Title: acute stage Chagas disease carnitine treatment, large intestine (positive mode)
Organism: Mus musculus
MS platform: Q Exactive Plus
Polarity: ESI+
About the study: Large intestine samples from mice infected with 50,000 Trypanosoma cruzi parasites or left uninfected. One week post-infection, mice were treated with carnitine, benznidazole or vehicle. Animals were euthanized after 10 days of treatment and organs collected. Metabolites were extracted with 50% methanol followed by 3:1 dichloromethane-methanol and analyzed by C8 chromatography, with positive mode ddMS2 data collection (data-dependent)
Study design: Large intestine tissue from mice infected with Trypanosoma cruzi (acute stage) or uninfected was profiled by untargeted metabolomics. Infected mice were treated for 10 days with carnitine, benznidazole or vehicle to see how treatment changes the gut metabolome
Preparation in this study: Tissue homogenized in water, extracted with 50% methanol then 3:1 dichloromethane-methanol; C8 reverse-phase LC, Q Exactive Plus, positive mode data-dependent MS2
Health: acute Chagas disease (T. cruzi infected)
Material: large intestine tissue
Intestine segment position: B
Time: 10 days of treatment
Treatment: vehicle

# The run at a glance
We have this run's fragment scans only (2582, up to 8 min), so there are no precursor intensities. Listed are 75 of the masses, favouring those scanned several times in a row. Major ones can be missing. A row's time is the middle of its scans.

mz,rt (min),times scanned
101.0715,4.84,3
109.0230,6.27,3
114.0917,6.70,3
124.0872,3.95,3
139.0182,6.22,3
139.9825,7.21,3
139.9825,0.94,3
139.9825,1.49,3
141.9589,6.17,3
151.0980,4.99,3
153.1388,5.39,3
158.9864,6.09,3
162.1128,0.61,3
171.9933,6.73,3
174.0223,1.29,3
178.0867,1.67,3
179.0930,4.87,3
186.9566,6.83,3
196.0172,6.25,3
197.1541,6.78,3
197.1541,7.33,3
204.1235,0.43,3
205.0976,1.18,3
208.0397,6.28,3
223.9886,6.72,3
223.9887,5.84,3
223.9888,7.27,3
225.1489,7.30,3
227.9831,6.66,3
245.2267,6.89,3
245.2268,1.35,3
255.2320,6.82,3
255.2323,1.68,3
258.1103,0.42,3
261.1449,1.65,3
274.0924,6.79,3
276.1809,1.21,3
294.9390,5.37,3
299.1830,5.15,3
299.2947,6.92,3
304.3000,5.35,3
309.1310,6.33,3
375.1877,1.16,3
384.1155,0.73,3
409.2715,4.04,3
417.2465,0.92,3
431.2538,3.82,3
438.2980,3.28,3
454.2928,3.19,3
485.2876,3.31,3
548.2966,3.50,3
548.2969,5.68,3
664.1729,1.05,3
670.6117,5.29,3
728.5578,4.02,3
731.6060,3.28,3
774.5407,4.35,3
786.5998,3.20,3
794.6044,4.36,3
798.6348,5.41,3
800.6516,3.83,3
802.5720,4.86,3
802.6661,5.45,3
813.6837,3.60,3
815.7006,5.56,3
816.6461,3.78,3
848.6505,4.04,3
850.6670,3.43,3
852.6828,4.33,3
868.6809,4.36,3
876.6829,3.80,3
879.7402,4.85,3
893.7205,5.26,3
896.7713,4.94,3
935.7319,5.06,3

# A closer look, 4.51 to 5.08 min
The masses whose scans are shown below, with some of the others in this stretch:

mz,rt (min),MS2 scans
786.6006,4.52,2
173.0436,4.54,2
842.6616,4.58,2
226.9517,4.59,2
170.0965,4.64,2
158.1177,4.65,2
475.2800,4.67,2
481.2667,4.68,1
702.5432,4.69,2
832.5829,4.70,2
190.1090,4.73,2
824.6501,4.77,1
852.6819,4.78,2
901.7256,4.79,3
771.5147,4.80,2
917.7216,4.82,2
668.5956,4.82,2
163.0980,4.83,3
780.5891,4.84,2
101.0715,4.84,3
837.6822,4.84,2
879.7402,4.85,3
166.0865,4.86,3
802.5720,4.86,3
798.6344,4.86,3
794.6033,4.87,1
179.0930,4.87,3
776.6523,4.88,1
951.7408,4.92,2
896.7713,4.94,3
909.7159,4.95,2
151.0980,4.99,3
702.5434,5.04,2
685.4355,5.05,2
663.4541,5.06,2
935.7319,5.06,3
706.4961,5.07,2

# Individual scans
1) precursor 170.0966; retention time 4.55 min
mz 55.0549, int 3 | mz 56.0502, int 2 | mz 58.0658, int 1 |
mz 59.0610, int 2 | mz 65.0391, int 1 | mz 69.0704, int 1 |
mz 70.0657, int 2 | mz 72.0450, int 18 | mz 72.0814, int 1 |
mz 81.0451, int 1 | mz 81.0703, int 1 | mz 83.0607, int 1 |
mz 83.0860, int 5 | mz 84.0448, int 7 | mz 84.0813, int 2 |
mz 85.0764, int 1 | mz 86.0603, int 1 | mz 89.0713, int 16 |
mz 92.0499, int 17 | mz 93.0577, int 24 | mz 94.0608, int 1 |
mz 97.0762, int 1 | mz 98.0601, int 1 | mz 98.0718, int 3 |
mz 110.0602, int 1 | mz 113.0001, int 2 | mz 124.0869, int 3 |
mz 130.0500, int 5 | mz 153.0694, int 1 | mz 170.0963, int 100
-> Composition C12H12N+; not identified further.

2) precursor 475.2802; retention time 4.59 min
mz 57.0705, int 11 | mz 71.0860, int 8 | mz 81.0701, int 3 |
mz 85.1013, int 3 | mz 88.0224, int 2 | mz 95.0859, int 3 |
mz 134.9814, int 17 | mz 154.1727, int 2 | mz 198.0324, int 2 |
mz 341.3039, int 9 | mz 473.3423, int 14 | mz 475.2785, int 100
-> [M+Na]+ of C22H45O7P; probably CCCCCCCCCCCCCCCCCC(=O)OCC(O)COP(=O)(O)OC or a near isomer. Class: Glycerophospholipids.
Assigned peaks: 57.0705 = C4H9+; 71.0860 = C5H11+; 81.0701 = C6H9+; 85.1013 = C6H13+; 95.0859 = C7H11+; 134.9814 = CH5NaO4P+; 475.2785 = C22H45NaO7P+ precursor

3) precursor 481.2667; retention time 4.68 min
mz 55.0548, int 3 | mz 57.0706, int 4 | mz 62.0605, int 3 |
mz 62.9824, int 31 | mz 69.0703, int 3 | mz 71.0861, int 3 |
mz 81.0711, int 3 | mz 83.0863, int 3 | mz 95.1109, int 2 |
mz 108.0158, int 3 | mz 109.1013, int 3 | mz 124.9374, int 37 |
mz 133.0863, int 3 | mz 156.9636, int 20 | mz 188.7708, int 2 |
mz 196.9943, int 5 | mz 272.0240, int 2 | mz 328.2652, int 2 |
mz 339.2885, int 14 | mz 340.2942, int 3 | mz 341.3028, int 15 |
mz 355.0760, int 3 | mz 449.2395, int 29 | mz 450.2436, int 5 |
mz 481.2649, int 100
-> Neutral losses: CH4O to 449.2395. Small ions: 133.0863 C6H13O3+, 109.1013 C8H13+, 83.0863 C6H11+, 71.0861 C5H11+, 69.0703 C5H9+, 62.0605 C2H8NO+, 57.0706 C4H9+, 55.0548 C4H7+.

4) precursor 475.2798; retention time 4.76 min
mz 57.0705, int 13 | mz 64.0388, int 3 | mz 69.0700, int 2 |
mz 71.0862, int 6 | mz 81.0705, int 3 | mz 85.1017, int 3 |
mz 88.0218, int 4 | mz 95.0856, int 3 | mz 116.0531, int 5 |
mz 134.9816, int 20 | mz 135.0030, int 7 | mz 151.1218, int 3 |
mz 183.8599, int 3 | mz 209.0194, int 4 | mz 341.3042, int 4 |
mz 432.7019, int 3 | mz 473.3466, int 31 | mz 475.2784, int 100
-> Small ions: 95.0856 C7H11+, 85.1017 C6H13+, 81.0705 C6H9+, 71.0862 C5H11+, 69.0700 C5H9+, 57.0705 C4H9+.

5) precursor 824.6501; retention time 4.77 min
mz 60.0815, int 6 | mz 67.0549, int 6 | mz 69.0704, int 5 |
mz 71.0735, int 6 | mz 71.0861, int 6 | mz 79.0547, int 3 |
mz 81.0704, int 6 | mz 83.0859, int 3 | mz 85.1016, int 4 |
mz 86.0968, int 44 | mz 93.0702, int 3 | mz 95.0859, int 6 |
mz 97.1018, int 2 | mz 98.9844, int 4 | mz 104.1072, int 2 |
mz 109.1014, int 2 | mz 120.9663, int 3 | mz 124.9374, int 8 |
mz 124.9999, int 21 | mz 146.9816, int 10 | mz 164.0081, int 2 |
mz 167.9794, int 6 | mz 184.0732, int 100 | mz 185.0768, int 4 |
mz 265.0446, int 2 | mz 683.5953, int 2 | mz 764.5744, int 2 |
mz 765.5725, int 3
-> C48H91NO7P+; most likely C48H90NO7P as [M+H]+. No structure assigned.
Assigned peaks: 60.0815 = C3H10N+; 67.0549 = C5H7+; 69.0704 = C5H9+; 71.0861 = C5H11+; 81.0704 = C6H9+; 85.1016 = C6H13+; 86.0968 = C5H12N+; 95.0859 = C7H11+; 124.9999 = C2H6O4P+; 184.0732 = C5H15NO4P+

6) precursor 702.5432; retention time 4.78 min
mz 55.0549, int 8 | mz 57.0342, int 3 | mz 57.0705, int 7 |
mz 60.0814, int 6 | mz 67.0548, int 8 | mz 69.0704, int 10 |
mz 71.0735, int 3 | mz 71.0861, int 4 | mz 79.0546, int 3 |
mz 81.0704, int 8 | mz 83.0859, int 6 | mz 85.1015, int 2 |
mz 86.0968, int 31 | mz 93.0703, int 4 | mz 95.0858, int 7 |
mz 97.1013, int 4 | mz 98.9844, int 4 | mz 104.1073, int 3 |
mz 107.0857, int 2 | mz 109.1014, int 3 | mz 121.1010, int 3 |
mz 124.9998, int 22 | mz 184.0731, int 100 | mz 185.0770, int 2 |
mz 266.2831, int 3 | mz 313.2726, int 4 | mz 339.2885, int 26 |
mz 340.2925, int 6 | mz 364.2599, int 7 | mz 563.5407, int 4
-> Composition C39H77NO7P+; not identified further. Class: Glycerophospholipids.
Assigned peaks: 55.0549 = C4H7+; 57.0705 = C4H9+; 60.0814 = C3H10N+; 67.0548 = C5H7+; 69.0704 = C5H9+; 81.0704 = C6H9+; 83.0859 = C6H11+; 86.0968 = C5H12N+; 93.0703 = C7H9+; 95.0858 = C7H11+; 97.1013 = C7H13+; 98.9844 = H4O4P+; 124.9998 = C2H6O4P+; 184.0731 = C5H15NO4P+; 339.2885 = C21H39O3+

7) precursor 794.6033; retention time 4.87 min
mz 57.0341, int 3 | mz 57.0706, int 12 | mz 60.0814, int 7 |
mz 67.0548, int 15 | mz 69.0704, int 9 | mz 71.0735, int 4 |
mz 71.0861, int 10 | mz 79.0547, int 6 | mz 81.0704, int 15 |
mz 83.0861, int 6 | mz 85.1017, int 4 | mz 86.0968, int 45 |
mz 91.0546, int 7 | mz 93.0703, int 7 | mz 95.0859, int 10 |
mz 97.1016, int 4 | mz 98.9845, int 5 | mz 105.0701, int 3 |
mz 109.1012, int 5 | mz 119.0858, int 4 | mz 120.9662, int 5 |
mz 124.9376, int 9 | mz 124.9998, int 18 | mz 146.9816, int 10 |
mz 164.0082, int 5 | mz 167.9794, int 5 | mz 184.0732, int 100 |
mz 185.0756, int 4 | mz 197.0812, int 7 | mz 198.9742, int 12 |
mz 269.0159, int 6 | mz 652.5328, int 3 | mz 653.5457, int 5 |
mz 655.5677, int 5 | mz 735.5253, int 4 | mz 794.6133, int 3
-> Lipid PC O-38:5 (C46H84NO7P, [M+H]+); chains and positions are not fixed.
Assigned peaks: 57.0706 = C4H9+; 60.0814 = C3H10N+; 67.0548 = C5H7+; 69.0704 = C5H9+; 71.0861 = C5H11+; 79.0547 = C6H7+; 81.0704 = C6H9+; 83.0861 = C6H11+; 85.1017 = C6H13+; 86.0968 = C5H12N+; 91.0546 = C7H7+; 93.0703 = C7H9+; 95.0859 = C7H11+; 98.9845 = H4O4P+; 109.1012 = C8H13+; 124.9998 = C2H6O4P+; 184.0732 = C5H15NO4P+; 197.0812 = C10H13O4+; 655.5677 = C43H75O4+; 794.6133 = C46H85NO7P+ precursor

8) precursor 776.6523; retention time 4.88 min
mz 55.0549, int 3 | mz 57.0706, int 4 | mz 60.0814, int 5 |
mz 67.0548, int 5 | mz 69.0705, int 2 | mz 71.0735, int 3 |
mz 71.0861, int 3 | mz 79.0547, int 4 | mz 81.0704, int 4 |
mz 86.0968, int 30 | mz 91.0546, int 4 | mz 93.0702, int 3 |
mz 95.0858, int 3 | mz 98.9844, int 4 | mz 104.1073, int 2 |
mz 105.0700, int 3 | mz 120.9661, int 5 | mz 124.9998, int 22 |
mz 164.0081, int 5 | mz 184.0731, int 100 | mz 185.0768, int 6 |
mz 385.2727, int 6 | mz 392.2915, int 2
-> ether phosphatidylcholine; PC O-36:0; C44H90NO7P; [M+H]+. Only the total of carbons and double bonds is known.
Assigned peaks: 60.0814 = C3H10N+; 67.0548 = C5H7+; 81.0704 = C6H9+; 86.0968 = C5H12N+; 124.9998 = C2H6O4P+; 184.0731 = C5H15NO4P+

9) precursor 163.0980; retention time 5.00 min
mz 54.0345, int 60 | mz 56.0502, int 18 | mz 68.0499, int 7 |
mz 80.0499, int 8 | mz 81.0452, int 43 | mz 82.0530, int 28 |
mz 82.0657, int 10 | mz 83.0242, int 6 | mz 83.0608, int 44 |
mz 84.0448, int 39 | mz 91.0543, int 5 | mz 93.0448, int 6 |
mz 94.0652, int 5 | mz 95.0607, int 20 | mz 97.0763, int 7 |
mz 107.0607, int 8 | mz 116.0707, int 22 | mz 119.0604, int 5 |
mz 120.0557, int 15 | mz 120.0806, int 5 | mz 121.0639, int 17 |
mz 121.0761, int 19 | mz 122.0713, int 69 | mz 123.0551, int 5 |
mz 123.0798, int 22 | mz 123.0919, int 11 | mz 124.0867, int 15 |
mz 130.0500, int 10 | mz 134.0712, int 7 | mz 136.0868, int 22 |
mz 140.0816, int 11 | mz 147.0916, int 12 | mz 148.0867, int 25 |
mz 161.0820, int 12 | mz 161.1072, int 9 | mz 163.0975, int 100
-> Composition C8H11N4+; not identified further.
Assigned peaks: 54.0345 = C3H4N+; 56.0502 = C3H6N+; 68.0499 = C4H6N+ (loss of C4H5N3); 80.0499 = C5H6N+ (loss of C3H5N3); 81.0452 = C4H5N2+ (loss of C4H6N2); 82.0657 = C5H8N+ (loss of C3H3N3); 83.0608 = C4H7N2+ (loss of C4H4N2); 93.0448 = C5H5N2+ (loss of C3H6N2); 94.0652 = C6H8N+ (loss of C2H3N3); 95.0607 = C5H7N2+ (loss of C3H4N2); 97.0763 = C5H9N2+ (loss of C3H2N2); 107.0607 = C6H7N2+ (loss of C2H4N2); 119.0604 = C7H7N2+ (loss of CH4N2); 120.0557 = C6H6N3+ (loss of C2H5N); 121.0639 = C6H7N3+•; 121.0761 = C7H9N2+ (loss of CH2N2); 122.0713 = C6H8N3+ (loss of C2H3N); 123.0798 = C6H9N3+•; 123.0919 = C7H11N2+ (loss of CN2); 124.0867 = C6H10N3+ (loss of C2HN); 134.0712 = C7H8N3+ (loss of CH3N); 136.0868 = C7H10N3+ (loss of HCN); 163.0975 = C8H11N4+ precursor

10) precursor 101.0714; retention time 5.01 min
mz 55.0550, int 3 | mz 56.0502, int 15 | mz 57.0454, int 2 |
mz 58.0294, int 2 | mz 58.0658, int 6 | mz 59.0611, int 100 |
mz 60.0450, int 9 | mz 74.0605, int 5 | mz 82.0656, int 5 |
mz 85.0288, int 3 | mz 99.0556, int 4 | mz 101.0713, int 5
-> C4H9N2O+; most likely C4H8N2O as [M+H]+. No structure assigned.
Assigned peaks: 56.0502 = C3H6N+ (loss of CH3NO); 58.0658 = C3H8N+ (loss of HNCO); 59.0611 = C2H7N2+ (loss of C2H2O); 60.0450 = C2H6NO+ (loss of C2H3N); 74.0605 = C3H8NO+ (loss of HCN); 101.0713 = C4H9N2O+ precursor

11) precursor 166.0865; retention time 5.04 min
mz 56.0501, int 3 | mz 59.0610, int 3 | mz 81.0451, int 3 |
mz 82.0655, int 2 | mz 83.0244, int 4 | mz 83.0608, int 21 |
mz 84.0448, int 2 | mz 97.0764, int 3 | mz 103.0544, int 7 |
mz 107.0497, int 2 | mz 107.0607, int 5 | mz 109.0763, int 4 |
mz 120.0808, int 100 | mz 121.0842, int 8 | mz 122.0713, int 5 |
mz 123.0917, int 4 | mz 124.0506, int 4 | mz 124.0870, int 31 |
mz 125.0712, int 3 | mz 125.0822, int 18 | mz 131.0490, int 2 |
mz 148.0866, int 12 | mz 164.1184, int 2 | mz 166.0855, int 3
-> Likely Phenylalanine, NC(Cc1ccccc1)C(=O)O (C9H11NO2, [M+H]+).
Assigned peaks: 103.0544 = C8H7+ (loss of CH5NO2); 120.0808 = C8H10N+ phenylalanine immonium; 166.0855 = C9H12NO2+ precursor
Candidates for C9H11NO2 [M+H]+, with the chance of each: Phenylalanine, NC(Cc1ccccc1)C(=O)O, p=0.87; none of these, p=0.13

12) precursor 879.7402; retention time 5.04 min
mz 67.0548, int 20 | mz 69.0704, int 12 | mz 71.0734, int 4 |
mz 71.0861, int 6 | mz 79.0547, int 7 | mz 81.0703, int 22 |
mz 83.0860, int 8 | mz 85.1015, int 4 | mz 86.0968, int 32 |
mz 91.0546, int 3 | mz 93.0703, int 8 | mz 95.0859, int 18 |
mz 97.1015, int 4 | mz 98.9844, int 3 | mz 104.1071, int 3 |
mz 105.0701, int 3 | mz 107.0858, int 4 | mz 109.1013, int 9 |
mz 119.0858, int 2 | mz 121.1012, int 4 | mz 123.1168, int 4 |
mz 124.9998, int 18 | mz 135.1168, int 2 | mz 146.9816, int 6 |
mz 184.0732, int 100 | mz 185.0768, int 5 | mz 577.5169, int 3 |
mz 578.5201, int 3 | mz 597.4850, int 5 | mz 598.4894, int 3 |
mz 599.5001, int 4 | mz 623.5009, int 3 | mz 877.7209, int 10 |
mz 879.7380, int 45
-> Small ions: 109.1013 C8H13+, 95.0859 C7H11+, 93.0703 C7H9+, 86.0968 C5H12N+, 83.0860 C6H11+, 81.0703 C6H9+, 79.0547 C6H7+, 71.0861 C5H11+, 69.0704 C5H9+, 67.0548 C5H7+.

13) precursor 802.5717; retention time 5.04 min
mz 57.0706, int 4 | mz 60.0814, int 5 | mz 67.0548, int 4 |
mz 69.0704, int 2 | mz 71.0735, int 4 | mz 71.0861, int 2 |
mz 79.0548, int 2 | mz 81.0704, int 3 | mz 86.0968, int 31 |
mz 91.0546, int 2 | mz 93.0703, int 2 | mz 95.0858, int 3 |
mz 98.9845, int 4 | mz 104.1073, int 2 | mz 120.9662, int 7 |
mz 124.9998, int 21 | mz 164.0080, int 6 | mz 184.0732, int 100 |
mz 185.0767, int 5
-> Tentative composition C45H82NNaO7P+. This ion alone may not settle the call.
Assigned peaks: 60.0814 = C3H10N+; 86.0968 = C5H12N+; 164.0080 = C2H8NNaO4P+

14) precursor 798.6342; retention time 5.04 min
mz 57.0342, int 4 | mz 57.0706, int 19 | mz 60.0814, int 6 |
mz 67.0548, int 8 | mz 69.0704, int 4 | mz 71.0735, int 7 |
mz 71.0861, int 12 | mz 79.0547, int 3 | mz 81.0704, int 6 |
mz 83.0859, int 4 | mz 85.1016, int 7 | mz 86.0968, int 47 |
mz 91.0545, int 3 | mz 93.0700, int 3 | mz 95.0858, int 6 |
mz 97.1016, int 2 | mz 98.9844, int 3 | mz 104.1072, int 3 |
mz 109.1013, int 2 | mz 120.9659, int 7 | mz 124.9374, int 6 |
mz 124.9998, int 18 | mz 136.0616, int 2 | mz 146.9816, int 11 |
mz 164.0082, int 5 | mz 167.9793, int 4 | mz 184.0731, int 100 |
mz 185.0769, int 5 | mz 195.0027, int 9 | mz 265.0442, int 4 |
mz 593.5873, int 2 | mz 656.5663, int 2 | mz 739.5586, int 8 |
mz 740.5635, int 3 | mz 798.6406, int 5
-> Comes out with scan 8, and the two masses fit one molecule, C44H90NO7P, as [M+H]+ there and [M+Na]+ here. Going by this scan only: Likely the lipid PC O-38:3 (C46H88NO7P, [M+H]+). A better scan would help confirm this.
Assigned peaks: 57.0342 = C3H5O+; 57.0706 = C4H9+; 60.0814 = C3H10N+; 67.0548 = C5H7+; 69.0704 = C5H9+; 71.0861 = C5H11+; 81.0704 = C6H9+; 85.1016 = C6H13+; 86.0968 = C5H12N+; 95.0858 = C7H11+; 124.9998 = C2H6O4P+; 184.0731 = C5H15NO4P+; 798.6406 = C46H89NO7P+ precursor

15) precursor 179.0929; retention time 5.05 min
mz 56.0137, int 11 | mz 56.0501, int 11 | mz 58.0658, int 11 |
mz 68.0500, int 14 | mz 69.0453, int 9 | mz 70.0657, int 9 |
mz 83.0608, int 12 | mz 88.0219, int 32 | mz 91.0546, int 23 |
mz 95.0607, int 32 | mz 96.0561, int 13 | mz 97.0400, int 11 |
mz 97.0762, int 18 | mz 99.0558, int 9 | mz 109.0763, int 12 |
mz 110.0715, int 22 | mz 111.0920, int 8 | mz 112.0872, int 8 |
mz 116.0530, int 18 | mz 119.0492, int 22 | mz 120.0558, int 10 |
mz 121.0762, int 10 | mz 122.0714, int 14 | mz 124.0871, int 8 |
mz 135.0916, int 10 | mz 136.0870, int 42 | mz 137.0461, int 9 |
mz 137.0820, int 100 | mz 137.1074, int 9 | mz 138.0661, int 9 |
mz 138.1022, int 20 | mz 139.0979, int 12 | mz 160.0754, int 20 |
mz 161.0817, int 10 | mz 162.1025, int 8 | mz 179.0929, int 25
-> Composition C8H11N4O+; not identified further.
Assigned peaks: 56.0137 = C2H2NO+; 56.0501 = C3H6N+; 58.0658 = C3H8N+; 68.0500 = C4H6N+; 69.0453 = C3H5N2+; 70.0657 = C4H8N+; 83.0608 = C4H7N2+ (loss of C4H4N2O); 95.0607 = C5H7N2+ (loss of C3H4N2O); 96.0561 = C4H6N3+ (loss of C4H5NO); 97.0400 = C4H5N2O+ (loss of C4H6N2); 97.0762 = C5H9N2+ (loss of C3H2N2O); 99.0558 = C4H7N2O+ (loss of C4H4N2); 109.0763 = C6H9N2+ (loss of C2H2N2O); 110.0715 = C5H8N3+ (loss of C3H3NO); 111.0920 = C6H11N2+ (loss of C2N2O); 112.0872 = C5H10N3+ (loss of C3HNO); 120.0558 = C6H6N3+ (loss of C2H5NO); 121.0762 = C7H9N2+ (loss of CH2N2O); 122.0714 = C6H8N3+ (loss of C2H3NO); 124.0871 = C6H10N3+ (loss of C2HNO); 136.0870 = C7H10N3+ (loss of HNCO); 137.0461 = C5H5N4O+ (loss of C3H6); 137.0820 = C6H9N4+ (loss of C2H2O); 138.0661 = C6H8N3O+ (loss of C2H3N); 160.0754 = C8H8N4+•; 161.0817 = C8H9N4+ (loss of H2O); 179.0929 = C8H11N4O+ precursor
Candidates for C8H10N4O [M+H]+, with the chance of each: 5-methyl-3-[(4-methylpyrazol-1-yl)methyl]-1,2,4-oxadiazole, Cc1cnn(Cc2noc(C)n2)c1, p=0.07; 5-methyl-3-[(5-methylpyrazol-1-yl)methyl]-1,2,4-oxadiazole, Cc1nc(Cn2nccc2C)no1, p=0.05; none of these, p=0.88

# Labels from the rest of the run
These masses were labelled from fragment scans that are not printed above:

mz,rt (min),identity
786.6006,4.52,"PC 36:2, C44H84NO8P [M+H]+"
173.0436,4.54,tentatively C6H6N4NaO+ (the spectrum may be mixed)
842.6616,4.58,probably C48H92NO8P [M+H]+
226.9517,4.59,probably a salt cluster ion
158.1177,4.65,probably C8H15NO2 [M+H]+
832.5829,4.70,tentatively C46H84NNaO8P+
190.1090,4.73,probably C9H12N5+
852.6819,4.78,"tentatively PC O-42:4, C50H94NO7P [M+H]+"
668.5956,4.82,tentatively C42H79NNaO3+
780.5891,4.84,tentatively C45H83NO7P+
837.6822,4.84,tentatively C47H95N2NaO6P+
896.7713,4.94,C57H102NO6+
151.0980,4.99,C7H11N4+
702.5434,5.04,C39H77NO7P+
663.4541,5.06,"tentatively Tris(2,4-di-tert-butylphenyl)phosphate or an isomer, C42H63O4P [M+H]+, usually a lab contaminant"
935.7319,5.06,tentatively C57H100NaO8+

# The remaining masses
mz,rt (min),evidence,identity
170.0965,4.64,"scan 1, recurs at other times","probably C12H12N+ (perhaps background, or a peak's tail)"
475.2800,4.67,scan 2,"likely CCCCCCCCCCCCCCCCCC(=O)OCC(O)COP(=O)(O)OC or an isomer, C22H45O7P [M+Na]+"
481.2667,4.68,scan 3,not assigned
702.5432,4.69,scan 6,C39H77NO7P+
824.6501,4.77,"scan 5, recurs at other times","probably C48H90NO7P [M+H]+ (perhaps background, or a peak's tail)"
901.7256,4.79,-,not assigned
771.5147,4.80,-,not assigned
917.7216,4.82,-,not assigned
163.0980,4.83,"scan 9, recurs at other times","C8H11N4+ (perhaps background, or a peak's tail)"
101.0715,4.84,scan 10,probably C4H8N2O [M+H]+
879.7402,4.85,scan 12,not assigned
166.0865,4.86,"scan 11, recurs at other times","likely Phenylalanine, C9H11NO2 [M+H]+ (perhaps background, or a peak's tail)"
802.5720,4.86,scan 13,tentatively C45H82NNaO7P+
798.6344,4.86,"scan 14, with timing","likely PC O-38:3, C46H88NO7P [M+H]+, though it may just be [M+Na]+ of the molecule that gives 776.6523 (PC O-36:0)"
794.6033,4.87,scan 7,"PC O-38:5, C46H84NO7P [M+H]+"
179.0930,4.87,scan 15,C8H11N4O+
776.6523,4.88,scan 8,"PC O-36:0, C44H90NO7P [M+H]+"
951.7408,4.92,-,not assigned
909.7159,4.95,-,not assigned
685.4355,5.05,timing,"probably [M+Na]+ of the molecule that gives 663.4541 (tentatively Tris(2,4-di-tert-butylphenyl)phosphate or an isomer), usually a lab contaminant"
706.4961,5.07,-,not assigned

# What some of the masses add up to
- At 5.06 min, 2 masses probably come from one molecule, tentatively Tris(2,4-di-tert-butylphenyl)phosphate or an isomer (C42H63O4P), usually a lab contaminant: 663.4541 [M+H]+ and 685.4355 [M+Na]+.